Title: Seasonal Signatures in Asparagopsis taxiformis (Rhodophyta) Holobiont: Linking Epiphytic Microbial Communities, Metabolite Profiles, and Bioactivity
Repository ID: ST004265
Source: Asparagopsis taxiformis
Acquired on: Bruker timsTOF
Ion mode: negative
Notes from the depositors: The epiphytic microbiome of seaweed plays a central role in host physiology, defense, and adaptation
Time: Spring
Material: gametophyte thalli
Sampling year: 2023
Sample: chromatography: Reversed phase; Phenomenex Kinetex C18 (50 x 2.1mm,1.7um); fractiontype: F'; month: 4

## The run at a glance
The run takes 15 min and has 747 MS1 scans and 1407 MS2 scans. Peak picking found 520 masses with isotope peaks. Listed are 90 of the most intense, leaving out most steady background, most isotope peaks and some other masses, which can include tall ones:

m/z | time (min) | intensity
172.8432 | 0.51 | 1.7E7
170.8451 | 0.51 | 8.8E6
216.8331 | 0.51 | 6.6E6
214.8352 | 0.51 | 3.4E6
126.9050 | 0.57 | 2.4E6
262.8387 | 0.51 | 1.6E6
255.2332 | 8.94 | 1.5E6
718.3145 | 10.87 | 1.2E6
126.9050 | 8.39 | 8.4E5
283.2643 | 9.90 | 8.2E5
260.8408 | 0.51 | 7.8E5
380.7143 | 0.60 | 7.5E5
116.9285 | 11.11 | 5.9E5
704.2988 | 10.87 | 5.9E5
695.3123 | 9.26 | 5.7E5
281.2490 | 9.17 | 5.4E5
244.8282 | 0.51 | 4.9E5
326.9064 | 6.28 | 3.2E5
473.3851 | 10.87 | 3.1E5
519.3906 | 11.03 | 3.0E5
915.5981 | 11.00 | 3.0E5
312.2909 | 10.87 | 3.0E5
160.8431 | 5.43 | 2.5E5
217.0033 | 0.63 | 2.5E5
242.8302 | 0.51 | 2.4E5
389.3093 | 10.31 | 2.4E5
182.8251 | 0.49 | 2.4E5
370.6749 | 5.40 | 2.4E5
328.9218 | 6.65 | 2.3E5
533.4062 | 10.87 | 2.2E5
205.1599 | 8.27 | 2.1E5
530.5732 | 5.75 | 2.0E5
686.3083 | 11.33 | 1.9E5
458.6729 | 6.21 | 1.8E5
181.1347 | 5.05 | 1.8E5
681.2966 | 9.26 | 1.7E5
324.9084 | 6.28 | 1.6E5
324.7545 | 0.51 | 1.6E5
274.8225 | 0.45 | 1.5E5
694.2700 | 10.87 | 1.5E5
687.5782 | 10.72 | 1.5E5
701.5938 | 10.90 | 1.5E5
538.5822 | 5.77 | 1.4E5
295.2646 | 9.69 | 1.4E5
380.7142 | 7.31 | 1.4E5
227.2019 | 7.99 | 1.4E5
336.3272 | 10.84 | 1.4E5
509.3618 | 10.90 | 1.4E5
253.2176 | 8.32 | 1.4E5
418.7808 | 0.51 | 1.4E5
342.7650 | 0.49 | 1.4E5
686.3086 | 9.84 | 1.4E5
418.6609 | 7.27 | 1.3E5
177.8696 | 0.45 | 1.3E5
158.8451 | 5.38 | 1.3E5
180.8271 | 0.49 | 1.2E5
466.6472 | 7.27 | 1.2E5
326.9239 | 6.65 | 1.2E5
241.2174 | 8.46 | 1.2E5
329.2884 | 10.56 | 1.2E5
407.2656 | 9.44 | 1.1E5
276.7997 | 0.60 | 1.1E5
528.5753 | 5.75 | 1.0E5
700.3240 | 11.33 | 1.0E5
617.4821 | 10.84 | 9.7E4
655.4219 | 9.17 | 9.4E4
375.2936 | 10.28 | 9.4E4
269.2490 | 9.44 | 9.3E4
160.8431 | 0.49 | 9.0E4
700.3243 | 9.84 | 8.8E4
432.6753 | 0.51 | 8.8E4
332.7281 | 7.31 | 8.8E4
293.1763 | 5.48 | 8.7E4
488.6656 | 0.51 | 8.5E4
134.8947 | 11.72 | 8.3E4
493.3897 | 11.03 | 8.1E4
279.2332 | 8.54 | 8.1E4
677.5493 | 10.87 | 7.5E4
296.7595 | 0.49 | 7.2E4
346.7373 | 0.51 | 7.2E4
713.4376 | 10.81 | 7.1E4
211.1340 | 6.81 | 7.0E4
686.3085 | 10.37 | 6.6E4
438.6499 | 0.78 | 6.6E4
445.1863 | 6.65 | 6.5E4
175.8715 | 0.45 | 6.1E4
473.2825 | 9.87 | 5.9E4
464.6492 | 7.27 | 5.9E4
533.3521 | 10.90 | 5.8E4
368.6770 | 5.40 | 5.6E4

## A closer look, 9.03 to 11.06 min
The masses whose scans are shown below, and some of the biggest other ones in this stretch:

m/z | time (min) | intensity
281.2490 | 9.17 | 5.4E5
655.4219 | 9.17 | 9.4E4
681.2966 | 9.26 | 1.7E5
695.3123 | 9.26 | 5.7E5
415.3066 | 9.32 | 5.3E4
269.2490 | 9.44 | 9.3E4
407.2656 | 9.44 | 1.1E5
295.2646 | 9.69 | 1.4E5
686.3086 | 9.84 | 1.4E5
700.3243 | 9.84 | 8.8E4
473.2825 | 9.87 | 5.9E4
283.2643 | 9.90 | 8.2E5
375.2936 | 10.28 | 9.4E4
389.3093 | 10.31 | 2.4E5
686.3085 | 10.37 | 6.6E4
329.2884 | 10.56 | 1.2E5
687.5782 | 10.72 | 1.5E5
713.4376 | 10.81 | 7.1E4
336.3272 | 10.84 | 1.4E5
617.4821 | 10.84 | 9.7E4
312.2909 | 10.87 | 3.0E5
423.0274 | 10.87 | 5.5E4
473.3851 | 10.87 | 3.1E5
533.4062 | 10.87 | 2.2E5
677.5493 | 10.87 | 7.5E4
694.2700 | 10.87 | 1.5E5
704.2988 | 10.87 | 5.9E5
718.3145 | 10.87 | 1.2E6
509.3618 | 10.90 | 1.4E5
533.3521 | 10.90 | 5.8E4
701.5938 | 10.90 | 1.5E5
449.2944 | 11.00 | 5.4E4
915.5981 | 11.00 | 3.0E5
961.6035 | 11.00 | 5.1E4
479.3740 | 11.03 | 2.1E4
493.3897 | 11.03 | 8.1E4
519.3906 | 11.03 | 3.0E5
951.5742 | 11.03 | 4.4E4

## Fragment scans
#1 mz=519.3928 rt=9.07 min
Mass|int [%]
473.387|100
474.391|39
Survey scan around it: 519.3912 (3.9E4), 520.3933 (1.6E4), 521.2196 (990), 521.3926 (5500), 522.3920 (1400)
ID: Ion formula C28H55O8-; adduct and structure open. A better scan would help confirm this.

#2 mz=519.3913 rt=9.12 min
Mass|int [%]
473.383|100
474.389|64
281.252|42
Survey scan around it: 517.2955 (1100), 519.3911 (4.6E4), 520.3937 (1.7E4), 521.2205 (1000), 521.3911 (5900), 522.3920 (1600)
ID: Ion formula C28H55O8-; adduct and structure open. A better scan would help confirm this.

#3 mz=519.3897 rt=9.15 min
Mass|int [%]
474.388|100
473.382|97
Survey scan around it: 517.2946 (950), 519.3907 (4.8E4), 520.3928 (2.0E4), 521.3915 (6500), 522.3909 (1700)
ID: Ion formula C28H55O8-; adduct and structure open. A better scan would help confirm this.

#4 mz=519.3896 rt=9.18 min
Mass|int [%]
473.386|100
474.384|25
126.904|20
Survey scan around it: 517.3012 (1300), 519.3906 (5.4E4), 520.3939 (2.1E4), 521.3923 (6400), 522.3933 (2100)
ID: Ion formula probably C28H55O8-. (p = 0.60).
Peaks:
- 473.386 C27H53O6- (CH2O2 lost)

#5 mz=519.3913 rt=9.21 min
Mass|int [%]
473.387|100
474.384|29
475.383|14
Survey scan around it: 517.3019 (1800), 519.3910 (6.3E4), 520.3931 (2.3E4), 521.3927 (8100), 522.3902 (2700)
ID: Ion formula probably C28H55O8-. (p = 0.72).
Peaks:
- 473.387 C27H53O6- (CH2O2 lost)

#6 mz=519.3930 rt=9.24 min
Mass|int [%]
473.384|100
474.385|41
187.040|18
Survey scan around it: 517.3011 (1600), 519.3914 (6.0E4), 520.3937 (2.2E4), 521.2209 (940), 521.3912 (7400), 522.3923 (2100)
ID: Ion formula C28H55O8-; adduct and structure open. A better scan would help confirm this. (p = 0.94).
Peaks:
- 473.384 C27H53O6- (CH2O2 lost)

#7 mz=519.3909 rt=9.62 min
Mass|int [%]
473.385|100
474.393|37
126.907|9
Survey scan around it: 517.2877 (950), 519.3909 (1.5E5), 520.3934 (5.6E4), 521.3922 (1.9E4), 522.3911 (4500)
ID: Ion formula probably C28H55O8-. (p = 0.72).
Peaks:
- 473.385 C27H53O6- (CH2O2 lost)

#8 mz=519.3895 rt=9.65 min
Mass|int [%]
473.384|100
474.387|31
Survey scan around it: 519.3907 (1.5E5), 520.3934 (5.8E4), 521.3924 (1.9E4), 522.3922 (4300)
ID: Ion formula probably C28H55O8-. (p = 0.72).
Peaks:
- 473.384 C27H53O6- (CH2O2 lost)

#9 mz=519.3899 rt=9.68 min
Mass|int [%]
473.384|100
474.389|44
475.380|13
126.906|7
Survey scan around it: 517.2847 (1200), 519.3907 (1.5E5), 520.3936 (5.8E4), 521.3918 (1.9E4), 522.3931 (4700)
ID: Ion formula C28H55O8-; adduct and structure open. A better scan would help confirm this. (p = 0.94).
Peaks:
- 473.384 C27H53O6- (CH2O2 lost)

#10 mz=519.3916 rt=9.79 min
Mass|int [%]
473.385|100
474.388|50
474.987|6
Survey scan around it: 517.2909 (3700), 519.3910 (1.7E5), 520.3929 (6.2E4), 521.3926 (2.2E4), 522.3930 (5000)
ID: Ion formula probably C28H55O8-. (p = 0.89).
Peaks:
- 473.385 C27H53O6- (CH2O2 lost)

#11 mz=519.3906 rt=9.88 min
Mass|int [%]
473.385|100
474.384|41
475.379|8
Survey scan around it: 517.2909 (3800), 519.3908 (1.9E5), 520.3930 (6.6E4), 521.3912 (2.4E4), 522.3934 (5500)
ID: Ion formula C28H55O8-; adduct and structure open. A better scan would help confirm this. (p = 0.91).
Peaks:
- 473.385 C27H53O6- (CH2O2 lost)

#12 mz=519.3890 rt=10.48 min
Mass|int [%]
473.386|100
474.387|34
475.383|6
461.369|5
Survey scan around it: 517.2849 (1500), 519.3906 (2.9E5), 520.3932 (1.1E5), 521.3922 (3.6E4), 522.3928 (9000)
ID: Ion formula C28H55O8-; adduct and structure open. A better scan would help confirm this. (p = 0.96).
Peaks:
- 473.386 C27H53O6- (CH2O2 lost)

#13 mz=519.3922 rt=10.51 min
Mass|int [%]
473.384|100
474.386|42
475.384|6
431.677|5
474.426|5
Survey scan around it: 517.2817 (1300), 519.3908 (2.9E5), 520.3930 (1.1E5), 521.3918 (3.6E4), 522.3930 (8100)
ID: Ion formula C28H55O8-; adduct and structure open. A better scan would help confirm this. (p = 0.96).
Peaks:
- 473.384 C27H53O6- (CH2O2 lost)

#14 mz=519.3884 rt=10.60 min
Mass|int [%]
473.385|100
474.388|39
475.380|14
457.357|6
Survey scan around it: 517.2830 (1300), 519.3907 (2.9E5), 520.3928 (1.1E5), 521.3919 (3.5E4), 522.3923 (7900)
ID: Ion formula probably C28H55O8-. A better scan would help confirm this. (p = 0.84).
Peaks:
- 473.385 C27H53O6- (CH2O2 lost)

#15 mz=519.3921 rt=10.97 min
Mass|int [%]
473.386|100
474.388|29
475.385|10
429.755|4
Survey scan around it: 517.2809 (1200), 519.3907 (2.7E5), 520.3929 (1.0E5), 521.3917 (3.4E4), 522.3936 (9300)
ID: Ion formula probably C28H55O8-. A better scan would help confirm this. (p = 0.80).
Peaks:
- 473.386 C27H53O6- (CH2O2 lost)

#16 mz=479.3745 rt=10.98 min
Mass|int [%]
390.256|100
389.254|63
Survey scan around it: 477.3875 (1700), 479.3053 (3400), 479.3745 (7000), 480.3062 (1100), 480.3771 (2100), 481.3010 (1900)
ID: Ion formula probably C29H51O5-. A better scan would help confirm this. Much of the strong signal is not assigned to this ion.

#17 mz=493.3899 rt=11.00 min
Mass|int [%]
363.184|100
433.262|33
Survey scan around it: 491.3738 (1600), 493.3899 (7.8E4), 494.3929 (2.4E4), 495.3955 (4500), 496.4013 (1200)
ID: Ion formula probably C30H53O5-. This ion alone may not settle the call. Much of the strong signal is not assigned to this ion.

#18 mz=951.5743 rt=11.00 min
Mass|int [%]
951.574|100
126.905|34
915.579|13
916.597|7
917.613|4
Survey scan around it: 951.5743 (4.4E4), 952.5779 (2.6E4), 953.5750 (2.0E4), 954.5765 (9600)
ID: Ion formula probably C56H84ClO10-. This ion alone may not settle the call.

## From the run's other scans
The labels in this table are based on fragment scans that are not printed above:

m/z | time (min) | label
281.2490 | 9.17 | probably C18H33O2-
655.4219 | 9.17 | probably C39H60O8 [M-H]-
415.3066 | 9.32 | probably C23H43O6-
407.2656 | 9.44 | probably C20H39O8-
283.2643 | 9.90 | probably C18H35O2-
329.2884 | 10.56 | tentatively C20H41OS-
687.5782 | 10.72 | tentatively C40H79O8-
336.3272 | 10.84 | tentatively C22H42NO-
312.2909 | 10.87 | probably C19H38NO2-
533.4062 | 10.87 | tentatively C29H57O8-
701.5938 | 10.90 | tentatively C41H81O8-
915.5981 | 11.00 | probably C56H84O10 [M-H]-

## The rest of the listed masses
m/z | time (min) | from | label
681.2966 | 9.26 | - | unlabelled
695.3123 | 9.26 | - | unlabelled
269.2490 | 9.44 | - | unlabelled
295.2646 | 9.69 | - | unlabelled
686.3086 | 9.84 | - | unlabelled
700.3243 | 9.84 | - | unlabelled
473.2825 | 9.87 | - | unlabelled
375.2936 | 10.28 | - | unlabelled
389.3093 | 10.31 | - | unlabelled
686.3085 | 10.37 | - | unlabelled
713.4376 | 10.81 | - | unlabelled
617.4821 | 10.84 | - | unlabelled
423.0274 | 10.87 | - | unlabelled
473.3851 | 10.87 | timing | probably [M-H]- of the molecule that gives 533.4062 (tentatively C27H54O6)
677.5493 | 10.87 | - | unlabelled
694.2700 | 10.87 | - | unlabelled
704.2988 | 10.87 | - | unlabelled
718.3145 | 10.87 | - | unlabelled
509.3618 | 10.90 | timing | probably [M+Cl]- of the molecule that gives 533.4062 (tentatively C27H54O6)
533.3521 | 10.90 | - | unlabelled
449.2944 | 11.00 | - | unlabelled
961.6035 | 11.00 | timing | probably [M+HCOO]- of the molecule that gives 915.5981 (C56H84O10)
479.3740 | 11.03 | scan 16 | tentatively C29H51O5- (the spectrum may be mixed)
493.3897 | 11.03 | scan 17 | tentatively C30H53O5- (the spectrum may be mixed)
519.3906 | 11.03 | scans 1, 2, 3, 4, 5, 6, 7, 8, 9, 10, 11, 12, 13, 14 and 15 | probably C28H55O8-
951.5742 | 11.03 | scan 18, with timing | probably [M+Cl]- of the molecule that gives 915.5981 (C56H84O10)

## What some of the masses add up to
- At 10.87 min, 3 masses probably come from one molecule, C27H54O6: 533.4062 [M+CH3COO]-, 473.3851 [M-H]- and 509.3618 [M+Cl]-.
- At 11.00 min, 3 masses probably come from one molecule, C56H84O10: 915.5981 [M-H]-, 961.6035 [M+HCOO]- and 951.5742 [M+Cl]-.